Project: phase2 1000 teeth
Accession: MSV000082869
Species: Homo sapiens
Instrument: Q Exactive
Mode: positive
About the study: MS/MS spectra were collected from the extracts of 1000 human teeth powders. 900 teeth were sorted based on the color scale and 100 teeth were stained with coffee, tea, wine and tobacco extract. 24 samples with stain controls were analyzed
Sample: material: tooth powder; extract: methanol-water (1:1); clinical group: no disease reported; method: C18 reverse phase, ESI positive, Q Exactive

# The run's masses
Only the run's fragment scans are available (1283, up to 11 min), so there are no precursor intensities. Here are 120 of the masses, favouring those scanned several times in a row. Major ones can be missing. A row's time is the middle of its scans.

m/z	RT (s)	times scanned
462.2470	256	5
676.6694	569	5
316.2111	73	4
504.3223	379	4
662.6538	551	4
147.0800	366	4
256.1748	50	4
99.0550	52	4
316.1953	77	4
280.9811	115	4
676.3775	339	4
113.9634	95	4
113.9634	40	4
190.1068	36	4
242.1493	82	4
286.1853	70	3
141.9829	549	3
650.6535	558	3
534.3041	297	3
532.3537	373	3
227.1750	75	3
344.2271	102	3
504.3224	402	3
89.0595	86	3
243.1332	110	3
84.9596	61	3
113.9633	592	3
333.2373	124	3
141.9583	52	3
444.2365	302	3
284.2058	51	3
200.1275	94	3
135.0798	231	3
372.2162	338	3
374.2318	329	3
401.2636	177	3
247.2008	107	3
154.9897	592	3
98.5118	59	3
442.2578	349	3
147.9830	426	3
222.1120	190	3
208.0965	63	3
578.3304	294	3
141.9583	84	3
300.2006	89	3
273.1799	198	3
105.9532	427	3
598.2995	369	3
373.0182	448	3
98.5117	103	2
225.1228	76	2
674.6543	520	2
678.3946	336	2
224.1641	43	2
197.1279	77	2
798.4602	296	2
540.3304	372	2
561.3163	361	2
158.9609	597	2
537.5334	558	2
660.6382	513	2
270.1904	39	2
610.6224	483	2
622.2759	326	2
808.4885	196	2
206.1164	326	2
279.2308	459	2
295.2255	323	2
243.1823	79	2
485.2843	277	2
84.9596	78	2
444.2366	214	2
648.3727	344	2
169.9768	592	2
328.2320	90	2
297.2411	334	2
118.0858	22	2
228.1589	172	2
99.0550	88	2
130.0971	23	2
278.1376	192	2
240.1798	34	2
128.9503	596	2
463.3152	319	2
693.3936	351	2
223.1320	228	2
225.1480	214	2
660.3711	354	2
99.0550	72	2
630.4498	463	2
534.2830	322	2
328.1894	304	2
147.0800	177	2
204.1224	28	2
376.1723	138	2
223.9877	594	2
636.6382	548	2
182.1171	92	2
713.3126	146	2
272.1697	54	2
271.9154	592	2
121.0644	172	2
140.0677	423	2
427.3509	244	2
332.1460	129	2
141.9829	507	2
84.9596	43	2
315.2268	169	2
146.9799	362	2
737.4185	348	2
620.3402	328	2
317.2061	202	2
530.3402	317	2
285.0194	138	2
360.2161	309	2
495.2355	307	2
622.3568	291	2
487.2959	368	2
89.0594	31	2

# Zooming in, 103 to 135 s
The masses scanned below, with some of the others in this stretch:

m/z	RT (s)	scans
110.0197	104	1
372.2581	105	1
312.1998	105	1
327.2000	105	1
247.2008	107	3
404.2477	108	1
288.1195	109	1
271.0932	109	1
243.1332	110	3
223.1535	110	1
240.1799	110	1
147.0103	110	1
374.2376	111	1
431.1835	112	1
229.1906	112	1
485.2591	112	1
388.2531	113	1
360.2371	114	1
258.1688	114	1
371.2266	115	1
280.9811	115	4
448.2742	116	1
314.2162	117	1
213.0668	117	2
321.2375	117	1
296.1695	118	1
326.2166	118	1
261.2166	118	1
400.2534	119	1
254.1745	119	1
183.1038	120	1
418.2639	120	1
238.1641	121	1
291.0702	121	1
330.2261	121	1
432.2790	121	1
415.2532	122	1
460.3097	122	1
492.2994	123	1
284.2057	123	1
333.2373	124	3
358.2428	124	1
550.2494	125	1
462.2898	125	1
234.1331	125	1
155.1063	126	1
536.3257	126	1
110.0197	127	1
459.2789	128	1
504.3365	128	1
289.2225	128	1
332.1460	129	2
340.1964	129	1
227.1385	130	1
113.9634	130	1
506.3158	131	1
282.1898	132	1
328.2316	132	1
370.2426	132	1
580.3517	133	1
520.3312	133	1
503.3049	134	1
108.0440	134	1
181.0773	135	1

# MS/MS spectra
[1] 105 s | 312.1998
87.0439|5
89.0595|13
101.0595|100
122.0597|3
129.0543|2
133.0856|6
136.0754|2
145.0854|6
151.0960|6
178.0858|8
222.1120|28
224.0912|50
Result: Low-mass fragments fit 133.0856 C6H13O3+, 101.0595 C5H9O2+, 89.0595 C4H9O2+.

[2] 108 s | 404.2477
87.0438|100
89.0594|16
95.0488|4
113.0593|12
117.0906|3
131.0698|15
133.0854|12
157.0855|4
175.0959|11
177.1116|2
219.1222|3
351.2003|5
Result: Low-mass fragments fit 133.0854 C6H13O3+, 131.0698 C6H11O3+, 113.0593 C6H9O2+, 89.0594 C4H9O2+, 87.0438 C4H7O2+.

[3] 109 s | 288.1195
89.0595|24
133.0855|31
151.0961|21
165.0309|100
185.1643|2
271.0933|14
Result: Composition C14H19NNaO4+; not identified further. This ion alone may not settle the call. Some main peaks are unassigned, so the spectrum may be mixed.

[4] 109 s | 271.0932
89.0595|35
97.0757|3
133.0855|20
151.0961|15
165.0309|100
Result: Ion formula probably C14H16NaO4+. This ion alone may not settle the call. Estimated probability 0.85.
Peak assignments: 165.0309: C10H6NaO+ (C4H10O3 lost)

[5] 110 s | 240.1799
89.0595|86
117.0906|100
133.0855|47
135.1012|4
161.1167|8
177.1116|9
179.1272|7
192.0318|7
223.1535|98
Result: [M+NH4]+ of C10H22O5; best candidate, uncertain: 3,6,9,12-Tetraoxatetradecan-1-ol, CCOCCOCCOCCOCCO. Estimated probability 0.69. Class: Organooxygen compounds.
Peak assignments: 89.0595: C4H9O2+; 117.0906: C6H13O2+; 135.1012: C6H15O3+ (C4H11NO2 lost); 161.1167: C8H17O3+; 177.1116: C8H17O4+; 179.1272: C8H19O4+ (C2H7NO lost); 223.1535: C10H23O5+ (NH3 lost)
Structure candidates for C10H22O5 [M+NH4]+, most likely first: 3,6,9,12-Tetraoxatetradecan-1-ol, CCOCCOCCOCCOCCO (0.69); none of these (0.31)

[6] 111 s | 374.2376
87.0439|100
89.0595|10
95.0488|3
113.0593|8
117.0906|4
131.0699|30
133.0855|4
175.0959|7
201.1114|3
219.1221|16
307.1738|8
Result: Ion formula probably C15H36NO9+. Estimated probability 0.66.
Peak assignments: 87.0439: C4H7O2+; 89.0595: C4H9O2+; 113.0593: C6H9O2+; 131.0699: C6H11O3+; 133.0855: C6H13O3+; 175.0959: C8H15O4+; 307.1738: C14H27O7+
Structure candidates for C15H32O9 [M+NH4]+, most likely first: COC(O)COCCOCCOCCOCCOCCOCCO (0.41); none of these (0.59)

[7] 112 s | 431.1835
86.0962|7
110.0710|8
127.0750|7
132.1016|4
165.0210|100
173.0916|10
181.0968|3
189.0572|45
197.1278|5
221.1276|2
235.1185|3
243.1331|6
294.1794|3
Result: Low-mass fragments fit 173.0916 C7H13N2O3+, 127.0750 C7H11O2+, 110.0710 C5H8N3+, 86.0962 C5H12N+.

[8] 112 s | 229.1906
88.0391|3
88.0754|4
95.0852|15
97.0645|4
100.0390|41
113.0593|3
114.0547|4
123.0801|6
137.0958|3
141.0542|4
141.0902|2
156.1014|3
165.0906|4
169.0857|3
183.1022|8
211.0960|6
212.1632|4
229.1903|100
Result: Ion formula probably C12H25N2O2+. Estimated probability 0.79.
Peak assignments: 88.0391: C3H6NO2+ (C9H19N lost); 88.0754: C4H10NO+ (C8H15NO lost); 95.0852: C7H11+ (C5H14N2O2 lost); 97.0645: C6H9O+ (C6H16N2O lost); 100.0390: C4H6NO2+ (C8H19N lost); 113.0593: C6H9O2+ (C6H16N2 lost); 114.0547: C5H8NO2+ (C7H17N lost); 123.0801: C8H11O+; 137.0958: C9H13O+; 141.0902: C8H13O2+ (C4H12N2 lost); 156.1014: C8H14NO2+ (C4H11N lost); 212.1632: C12H22NO2+ (NH3 lost); 229.1903: C12H25N2O2+ (precursor)

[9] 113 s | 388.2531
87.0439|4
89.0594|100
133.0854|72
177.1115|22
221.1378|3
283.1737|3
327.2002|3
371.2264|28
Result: C16H34O9, seen as [M+NH4]+; assigned to Octaethylene glycol, OCCOCCOCCOCCOCCOCCOCCOCCO. Estimated probability 0.91. Class: Organooxygen compounds.
Peak assignments: 89.0594: C4H9O2+ (*CCOCCO); 133.0854: C6H13O3+ (*CCOCCOCCO); 177.1115: C8H17O4+ (*CCOCCOCCOCCO); 371.2264: C16H35O9+ (NH3 lost)
Structure candidates for C16H34O9 [M+NH4]+, most likely first: Octaethylene glycol, OCCOCCOCCOCCOCCOCCOCCOCCO (0.91); none of these (0.09)

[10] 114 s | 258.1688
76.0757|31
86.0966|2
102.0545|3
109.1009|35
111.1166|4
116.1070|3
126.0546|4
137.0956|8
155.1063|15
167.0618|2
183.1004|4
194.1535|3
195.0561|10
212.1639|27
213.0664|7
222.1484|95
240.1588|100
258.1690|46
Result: C13H24NO4+; most likely C13H23NO4 as [M+H]+. No structure assigned. Estimated probability 0.98. Class: Carboxylic acids and derivatives.
Peak assignments: 76.0757: C3H10NO+ (C10H14O3 lost); 109.1009: C8H13+ (C5H11NO4 lost); 111.1166: C8H15+ (C5H9NO4 lost); 126.0546: C6H8NO2+ (C7H16O2 lost); 137.0956: C9H13O+ (C4H11NO3 lost); 155.1063: C9H15O2+ (C4H9NO2 lost); 212.1639: C12H22NO2+ (CH2O2 lost); 222.1484: C13H20NO2+ (2 H2O lost); 240.1588: C13H22NO3+ (H2O lost); 258.1690: C13H24NO4+ (precursor)
Structure candidates for C13H23NO4 [M+H]+, most likely first: CC1(C(=O)O)CCC(C(=O)NCCCO)C1(C)C (0.16); CC(O)CNC(=O)C1CCC(C)(C(=O)O)C1(C)C (in silico) (0.06); none of these (0.78)

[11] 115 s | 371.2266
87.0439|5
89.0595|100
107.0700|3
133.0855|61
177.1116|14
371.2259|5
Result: Elutes with scan 9, and the two masses fit one molecule, C16H34O9, as [M+NH4]+ there and [M+H]+ here. So this ion is probably C16H35O9+.
Peak assignments: 87.0439: C4H7O2+; 89.0595: C4H9O2+; 133.0855: C6H13O3+; 177.1116: C8H17O4+ (C8H18O5 lost); 371.2259: C16H35O9+ (precursor)

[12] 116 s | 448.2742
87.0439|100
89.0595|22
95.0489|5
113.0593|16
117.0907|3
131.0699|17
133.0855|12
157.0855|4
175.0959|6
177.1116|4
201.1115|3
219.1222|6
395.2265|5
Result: Ion formula probably C18H42NO11+. Estimated probability 0.66.
Peak assignments: 87.0439: C4H7O2+; 89.0595: C4H9O2+; 95.0489: C6H7O+; 113.0593: C6H9O2+; 131.0699: C6H11O3+; 133.0855: C6H13O3+; 175.0959: C8H15O4+; 177.1116: C8H17O4+; 219.1222: C10H19O5+; 395.2265: C18H35O9+ (2 H2O + NH3 lost)

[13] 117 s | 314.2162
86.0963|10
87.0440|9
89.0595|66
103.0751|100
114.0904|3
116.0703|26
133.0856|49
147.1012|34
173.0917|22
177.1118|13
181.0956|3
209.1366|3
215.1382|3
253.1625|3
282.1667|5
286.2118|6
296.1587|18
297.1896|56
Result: Composition C13H32NO7+; not identified further. Estimated probability 1.00. Class: Organooxygen compounds.
Peak assignments: 87.0440: C4H7O2+; 89.0595: C4H9O2+; 103.0751: C5H11O2+; 133.0856: C6H13O3+; 147.1012: C7H15O3+; 297.1896: C13H29O7+ (NH3 lost)

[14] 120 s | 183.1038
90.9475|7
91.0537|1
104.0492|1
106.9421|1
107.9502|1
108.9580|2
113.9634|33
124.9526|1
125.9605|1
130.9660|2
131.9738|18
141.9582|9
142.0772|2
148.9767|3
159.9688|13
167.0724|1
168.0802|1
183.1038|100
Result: Reads as inorganic or metal-containing ion. Estimated probability 0.80.

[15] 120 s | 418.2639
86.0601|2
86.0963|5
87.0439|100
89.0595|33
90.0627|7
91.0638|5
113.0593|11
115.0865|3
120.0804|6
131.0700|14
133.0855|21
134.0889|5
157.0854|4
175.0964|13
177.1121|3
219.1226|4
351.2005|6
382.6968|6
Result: [M+NH4]+ of C17H36O10; a weak lead is COC(O)COCCOCCOCCOCCOCCOCCOCCO or something close to it. Estimated probability 0.50.
Peak assignments: 87.0439: C4H7O2+; 89.0595: C4H9O2+; 113.0593: C6H9O2+; 131.0700: C6H11O3+; 133.0855: C6H13O3+; 157.0854: C8H13O3+; 175.0964: C8H15O4+; 351.2005: C16H31O8+
Structure candidates for C17H36O10 [M+NH4]+, most likely first: COC(O)COCCOCCOCCOCCOCCOCCOCCO (0.17); none of these (0.83)

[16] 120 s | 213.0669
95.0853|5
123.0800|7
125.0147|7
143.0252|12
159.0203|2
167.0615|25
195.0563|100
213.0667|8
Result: Mass differences fit H2O to 195.0563, CH2O2 to 167.0615. Formula candidates: C11H14ClO2+, score 0.86; C12H14KO+, score 0.11. If right, neutral C11H13ClO2, [M+H]+. Assuming C11H14ClO2+: fragments: 195.0563 C11H12ClO+, 167.0615 C10H12Cl+, 143.0252 C7H8ClO+, 125.0147 C7H6Cl+, 123.0800 C8H11O+, 95.0853 C7H11+.

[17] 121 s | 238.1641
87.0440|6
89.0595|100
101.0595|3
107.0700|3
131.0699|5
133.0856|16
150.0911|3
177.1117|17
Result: Composition C10H24NO5+; not identified further. Estimated probability 1.00.
Peak assignments: 87.0440: C4H7O2+; 89.0595: C4H9O2+ (C6H15NO3 lost); 133.0856: C6H13O3+ (C4H11NO2 lost); 177.1117: C8H17O4+ (C2H7NO lost)

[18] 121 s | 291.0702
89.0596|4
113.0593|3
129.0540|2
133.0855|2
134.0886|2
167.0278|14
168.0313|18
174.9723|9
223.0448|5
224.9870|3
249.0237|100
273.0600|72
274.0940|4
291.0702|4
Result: Mass differences fit H2O to 273.0600, C3H6 to 249.0237. Formula candidates: C11H15O9+, score 0.90; C12H11N4O5+, score 0.10. If right, neutral C11H14O9, [M+H]+. Assuming C11H15O9+: peaks explained: 273.0600 C11H13O8+, 249.0237 C8H9O9+, 223.0448 C7H11O8+, 89.0596 C4H9O2+.

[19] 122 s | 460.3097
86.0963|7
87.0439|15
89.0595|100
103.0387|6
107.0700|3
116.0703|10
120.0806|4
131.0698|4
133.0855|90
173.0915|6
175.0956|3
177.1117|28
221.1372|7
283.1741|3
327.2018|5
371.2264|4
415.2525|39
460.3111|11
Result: [M+NH4]+ of C20H42O10; best candidate, uncertain: PEG-10EO, CCOCCOCCOCCOCCOCCOCCOCCOCCOCCO. Estimated probability 0.54. Class: Organooxygen compounds.
Peak assignments: 87.0439: C4H7O2+; 89.0595: C4H9O2+; 103.0387: C4H7O3+; 131.0698: C6H11O3+; 133.0855: C6H13O3+; 177.1117: C8H17O4+; 221.1372: C10H21O5+; 327.2018: C14H31O8+ (C6H15NO2 lost); 415.2525: C18H39O10+ (C2H7N lost); 460.3111: C20H46NO10+ (precursor)
Structure candidates for C20H42O10 [M+NH4]+, most likely first: PEG-10EO, CCOCCOCCOCCOCCOCCOCCOCCOCCOCCO (0.54); none of these (0.46)

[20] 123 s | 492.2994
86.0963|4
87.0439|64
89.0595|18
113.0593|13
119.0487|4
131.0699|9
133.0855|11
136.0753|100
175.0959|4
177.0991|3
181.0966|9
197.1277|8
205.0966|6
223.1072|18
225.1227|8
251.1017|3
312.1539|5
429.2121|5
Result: Low-mass fragments fit 136.0753 C8H10NO+, 133.0855 C6H13O3+, 131.0699 C6H11O3+, 113.0593 C6H9O2+, 89.0595 C4H9O2+, 87.0439 C4H7O2+.

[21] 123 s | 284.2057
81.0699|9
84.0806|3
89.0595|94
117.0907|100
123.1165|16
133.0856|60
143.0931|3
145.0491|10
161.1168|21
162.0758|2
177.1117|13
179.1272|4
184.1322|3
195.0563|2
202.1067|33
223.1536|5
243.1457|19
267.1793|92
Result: C12H30NO6+; most likely C12H26O6 as [M+NH4]+. No structure assigned. Estimated probability 0.95. Class: Organooxygen compounds.
Peak assignments: 81.0699: C6H9+; 89.0595: C4H9O2+; 117.0907: C6H13O2+; 123.1165: C9H15+; 133.0856: C6H13O3+; 145.0491: C6H9O4+; 223.1536: C10H23O5+ (C2H7NO lost); 267.1793: C12H27O6+ (NH3 lost)
Structure candidates for C12H26O6 [M+NH4]+, most likely first: 3,6,9,12,15-Pentaoxaheptadecan-1-ol, CCOCCOCCOCCOCCOCCO (0.40); none of these (0.60)

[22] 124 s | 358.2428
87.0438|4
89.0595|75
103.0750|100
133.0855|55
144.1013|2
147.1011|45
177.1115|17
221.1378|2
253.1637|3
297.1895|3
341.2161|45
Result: [M+NH4]+ of C15H32O8, probably COCCOCCOCCOCCOCCOCCOCCO. Estimated probability 0.76. Class: Organooxygen compounds.
Peak assignments: 89.0595: C4H9O2+; 103.0750: C5H11O2+ (*CCOCCOC); 133.0855: C6H13O3+; 147.1011: C7H15O3+ (*CCOCCOCCOC); 177.1115: C8H17O4+; 341.2161: C15H33O8+ (NH3 lost)
Structure candidates for C15H32O8 [M+NH4]+, most likely first: COCCOCCOCCOCCOCCOCCOCCO (0.76); none of these (0.24)

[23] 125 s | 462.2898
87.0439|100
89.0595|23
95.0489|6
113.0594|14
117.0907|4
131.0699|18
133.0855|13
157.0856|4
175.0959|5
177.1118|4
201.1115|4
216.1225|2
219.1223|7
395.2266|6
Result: C19H44NO11+; most likely C19H40O11 as [M+NH4]+. No structure assigned. Estimated probability 0.75. Class: Organooxygen compounds.
Peak assignments: 87.0439: C4H7O2+; 89.0595: C4H9O2+; 95.0489: C6H7O+; 113.0594: C6H9O2+; 131.0699: C6H11O3+; 133.0855: C6H13O3+; 175.0959: C8H15O4+; 177.1118: C8H17O4+; 219.1223: C10H19O5+; 395.2266: C18H35O9+
Structure candidates for C19H40O11 [M+NH4]+, most likely first: COC(O)COCCOCCOCCOCCOCCOCCOCCOCCO (0.18); OCCOCCOCCOCCOCCOCCOCCOCCOCCOCO (0.05); none of these (0.77)

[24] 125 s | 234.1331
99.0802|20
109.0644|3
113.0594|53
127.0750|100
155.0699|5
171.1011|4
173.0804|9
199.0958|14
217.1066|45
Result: C10H20NO5+; most likely C10H16O5 as [M+NH4]+. No structure assigned. Estimated probability 0.96.
Peak assignments: 99.0802: C6H11O+ (C4H9NO4 lost); 113.0594: C6H9O2+ (C4H11NO3 lost); 127.0750: C7H11O2+ (C3H9NO3 lost); 155.0699: C8H11O3+; 171.1011: C9H15O3+ (CH5NO2 lost); 173.0804: C8H13O4+ (C2H7NO lost); 199.0958: C10H15O4+ (H2O + NH3 lost); 217.1066: C10H17O5+ (NH3 lost)

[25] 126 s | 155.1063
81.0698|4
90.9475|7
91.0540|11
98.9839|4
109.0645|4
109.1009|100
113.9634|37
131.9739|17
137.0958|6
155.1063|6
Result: Composition C9H15O2+; not identified further. May be an in-source fragment. Estimated probability 1.00.
Peak assignments: 91.0540: C7H7+; 109.1009: C8H13+ (CH2O2 lost); 137.0958: C9H13O+ (H2O lost); 155.1063: C9H15O2+ (precursor)

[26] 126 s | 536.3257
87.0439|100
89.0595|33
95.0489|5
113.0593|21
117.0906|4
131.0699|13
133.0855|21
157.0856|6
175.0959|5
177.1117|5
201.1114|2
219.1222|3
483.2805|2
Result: C22H50NO13+; most likely C22H46O13 as [M+NH4]+. No structure assigned. Estimated probability 0.84. Class: Organooxygen compounds.
Peak assignments: 87.0439: C4H7O2+; 89.0595: C4H9O2+; 95.0489: C6H7O+; 113.0593: C6H9O2+; 131.0699: C6H11O3+; 133.0855: C6H13O3+; 157.0856: C8H13O3+; 175.0959: C8H15O4+; 177.1117: C8H17O4+

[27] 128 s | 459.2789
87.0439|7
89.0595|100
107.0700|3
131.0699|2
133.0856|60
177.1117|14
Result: C20H42O11, seen as [M+H]+; assigned to decaethylene glycol, OCCOCCOCCOCCOCCOCCOCCOCCOCCOCCO. Estimated probability 0.92. Class: Organooxygen compounds.
Peak assignments: 87.0439: C4H7O2+; 89.0595: C4H9O2+ (*CCOCCO); 133.0856: C6H13O3+ (*CCOCCOCCO); 177.1117: C8H17O4+ (*CCOCCOCCOCCO)
Structure candidates for C20H42O11 [M+H]+, most likely first: decaethylene glycol, OCCOCCOCCOCCOCCOCCOCCOCCOCCOCCO (0.92); none of these (0.08)

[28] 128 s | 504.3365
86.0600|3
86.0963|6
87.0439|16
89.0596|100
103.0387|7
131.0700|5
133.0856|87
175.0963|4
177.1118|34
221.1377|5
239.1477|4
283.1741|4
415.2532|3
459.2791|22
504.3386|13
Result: [M+NH4]+ of C22H46O11; best candidate, uncertain: CCOCCOCCOCCOCCOCCOCCOCCOCCOCCOCCO. Estimated probability 0.64. Class: Organooxygen compounds.
Peak assignments: 87.0439: C4H7O2+; 89.0596: C4H9O2+; 103.0387: C4H7O3+; 131.0700: C6H11O3+; 133.0856: C6H13O3+; 177.1118: C8H17O4+; 221.1377: C10H21O5+; 459.2791: C20H43O11+ (C2H7N lost); 504.3386: C22H50NO11+ (precursor)
Structure candidates for C22H46O11 [M+NH4]+, most likely first: CCOCCOCCOCCOCCOCCOCCOCCOCCOCCOCCO (0.64); OCCOCCOCCOCCOCCCCOCCOCCOCCOCCOCCO (0.03); none of these (0.33)

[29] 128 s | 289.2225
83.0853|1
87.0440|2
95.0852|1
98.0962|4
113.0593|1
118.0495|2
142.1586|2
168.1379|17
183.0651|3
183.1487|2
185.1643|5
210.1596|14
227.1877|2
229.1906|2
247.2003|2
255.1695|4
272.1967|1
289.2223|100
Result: Ion C13H29N4O3+; neutral C13H28N4O3, RDBE 2; structure open.
Peak assignments: 83.0853: C6H11+; 87.0440: C4H7O2+; 95.0852: C7H11+ (C6H18N4O3 lost); 98.0962: C6H12N+ (C7H17N3O3 lost); 113.0593: C6H9O2+ (C7H20N4O lost); 118.0495: C4H8NO3+ (C9H21N3 lost); 142.1586: C9H20N+ (C4H9N3O3 lost); 168.1379: C10H18NO+ (C3H11N3O2 lost); 183.1487: C10H19N2O+ (C3H10N2O2 lost); 185.1643: C10H21N2O+ (C3H8N2O2 lost); 210.1596: C11H20N3O+; 229.1906: C12H25N2O2+ (CH4N2O lost); 247.2003: C12H27N2O3+ (CH2N2 lost); 272.1967: C13H26N3O3+ (NH3 lost); 289.2223: C13H29N4O3+ (precursor)

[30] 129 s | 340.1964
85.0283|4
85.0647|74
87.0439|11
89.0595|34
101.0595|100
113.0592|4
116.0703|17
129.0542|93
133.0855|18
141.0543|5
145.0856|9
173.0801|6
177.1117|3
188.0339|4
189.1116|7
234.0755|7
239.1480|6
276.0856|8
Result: Low-mass fragments fit 145.0856 C7H13O3+, 133.0855 C6H13O3+, 129.0542 C6H9O3+, 116.0703 C5H10NO2+, 101.0595 C5H9O2+, 89.0595 C4H9O2+, 87.0439 C4H7O2+, 85.0647 C5H9O+. Formula candidates: C14H30NO8+, score 0.31.

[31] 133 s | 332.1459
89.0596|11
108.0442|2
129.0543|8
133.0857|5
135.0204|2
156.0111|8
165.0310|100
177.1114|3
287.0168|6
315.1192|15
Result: Ion formula probably C16H23NNaO5+. This ion alone may not settle the call. Estimated probability 0.52.
Peak assignments: 89.0596: C4H9O2+; 129.0543: C6H9O3+; 133.0857: C6H13O3+ (C10H10NNaO2 lost); 315.1192: C16H20NaO5+ (NH3 lost)

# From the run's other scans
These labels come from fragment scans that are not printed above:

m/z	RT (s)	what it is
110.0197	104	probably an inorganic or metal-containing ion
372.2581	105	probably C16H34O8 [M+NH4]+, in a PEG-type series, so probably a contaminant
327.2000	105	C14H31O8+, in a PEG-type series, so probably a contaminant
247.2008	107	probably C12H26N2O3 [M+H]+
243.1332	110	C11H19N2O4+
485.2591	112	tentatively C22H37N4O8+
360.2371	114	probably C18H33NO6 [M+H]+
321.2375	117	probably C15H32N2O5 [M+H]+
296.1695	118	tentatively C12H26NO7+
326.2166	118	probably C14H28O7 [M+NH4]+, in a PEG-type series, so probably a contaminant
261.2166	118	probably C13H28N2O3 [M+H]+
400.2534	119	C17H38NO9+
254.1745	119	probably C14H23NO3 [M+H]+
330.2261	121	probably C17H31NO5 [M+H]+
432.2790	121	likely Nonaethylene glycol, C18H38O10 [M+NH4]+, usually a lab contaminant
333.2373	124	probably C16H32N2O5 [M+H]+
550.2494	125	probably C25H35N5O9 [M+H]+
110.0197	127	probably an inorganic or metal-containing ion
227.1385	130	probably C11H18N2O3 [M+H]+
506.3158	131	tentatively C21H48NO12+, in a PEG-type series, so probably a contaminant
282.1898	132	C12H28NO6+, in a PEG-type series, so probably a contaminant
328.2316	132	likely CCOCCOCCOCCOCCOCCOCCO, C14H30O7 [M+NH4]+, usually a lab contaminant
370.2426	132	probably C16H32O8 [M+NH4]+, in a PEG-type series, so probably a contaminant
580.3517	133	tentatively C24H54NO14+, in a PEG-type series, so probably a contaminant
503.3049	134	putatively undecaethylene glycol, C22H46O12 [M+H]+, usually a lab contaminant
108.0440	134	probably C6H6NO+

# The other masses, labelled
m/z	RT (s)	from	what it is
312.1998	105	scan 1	unknown
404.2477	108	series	likely an ethoxylated polymer, in a series with steps of C2H4O
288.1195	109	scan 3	probably C14H19NNaO4+ (the spectrum may be mixed)
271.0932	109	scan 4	tentatively C14H16NaO4+
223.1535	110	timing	probably [M+H]+ of the molecule that gives 240.1799 (tentatively 3,6,9,12-Tetraoxatetradecan-1-ol), usually a lab contaminant
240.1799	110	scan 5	tentatively 3,6,9,12-Tetraoxatetradecan-1-ol, C10H22O5 [M+NH4]+, usually a lab contaminant
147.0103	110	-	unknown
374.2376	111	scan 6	tentatively C15H36NO9+, in a PEG-type series, so probably a contaminant
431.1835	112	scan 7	unknown
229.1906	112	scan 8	tentatively C12H25N2O2+
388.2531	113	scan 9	Octaethylene glycol, C16H34O9 [M+NH4]+, usually a lab contaminant
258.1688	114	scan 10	probably C13H23NO4 [M+H]+
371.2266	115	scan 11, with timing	probably [M+H]+ of the molecule that gives 388.2531 (Octaethylene glycol), usually a lab contaminant
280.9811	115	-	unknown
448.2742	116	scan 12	tentatively C18H42NO11+, in a PEG-type series, so probably a contaminant
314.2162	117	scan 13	C13H32NO7+
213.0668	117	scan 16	unknown
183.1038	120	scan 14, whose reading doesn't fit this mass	unknown
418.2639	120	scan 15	tentatively COC(O)COCCOCCOCCOCCOCCOCCOCCO or an isomer, C17H36O10 [M+NH4]+, usually a lab contaminant
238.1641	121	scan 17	C10H24NO5+, in a PEG-type series, so probably a contaminant
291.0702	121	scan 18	unknown
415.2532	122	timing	probably [M+H]+ of the molecule that gives 432.2790 (likely Nonaethylene glycol), usually a lab contaminant
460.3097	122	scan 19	tentatively PEG-10EO, C20H42O10 [M+NH4]+, usually a lab contaminant
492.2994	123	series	likely an ethoxylated polymer, in a series with steps of C2H4O
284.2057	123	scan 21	probably C12H26O6 [M+NH4]+
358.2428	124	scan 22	likely COCCOCCOCCOCCOCCOCCOCCO, C15H32O8 [M+NH4]+, usually a lab contaminant
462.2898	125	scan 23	probably C19H40O11 [M+NH4]+, in a PEG-type series, so probably a contaminant
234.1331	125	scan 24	probably C10H16O5 [M+NH4]+
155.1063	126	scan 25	C9H15O2+
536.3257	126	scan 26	probably C22H46O13 [M+NH4]+, in a PEG-type series, so probably a contaminant
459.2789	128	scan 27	decaethylene glycol, C20H42O11 [M+H]+, usually a lab contaminant
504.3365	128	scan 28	tentatively CCOCCOCCOCCOCCOCCOCCOCCOCCOCCOCCO, C22H46O11 [M+NH4]+, usually a lab contaminant
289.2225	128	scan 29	C13H29N4O3+
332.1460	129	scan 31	tentatively C16H23NNaO5+
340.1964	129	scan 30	unknown
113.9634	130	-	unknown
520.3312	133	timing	probably [M+NH4]+ of the molecule that gives 503.3049 (putatively undecaethylene glycol), usually a lab contaminant
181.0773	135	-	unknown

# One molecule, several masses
- At 110 s, 2 masses probably come from one molecule, tentatively 3,6,9,12-Tetraoxatetradecan-1-ol (C10H22O5), usually a lab contaminant: 240.1799 [M+NH4]+ and 223.1535 [M+H]+.
- At 113 s, 2 masses probably come from one molecule, Octaethylene glycol (C16H34O9), usually a lab contaminant: 388.2531 [M+NH4]+ and 371.2266 [M+H]+.
- At 121 s, 2 masses probably come from one molecule, likely Nonaethylene glycol (C18H38O10), usually a lab contaminant: 432.2790 [M+NH4]+ and 415.2532 [M+H]+.
- At 134 s, 2 masses probably come from one molecule, putatively undecaethylene glycol (C22H46O12), usually a lab contaminant: 503.3049 [M+H]+ and 520.3312 [M+NH4]+.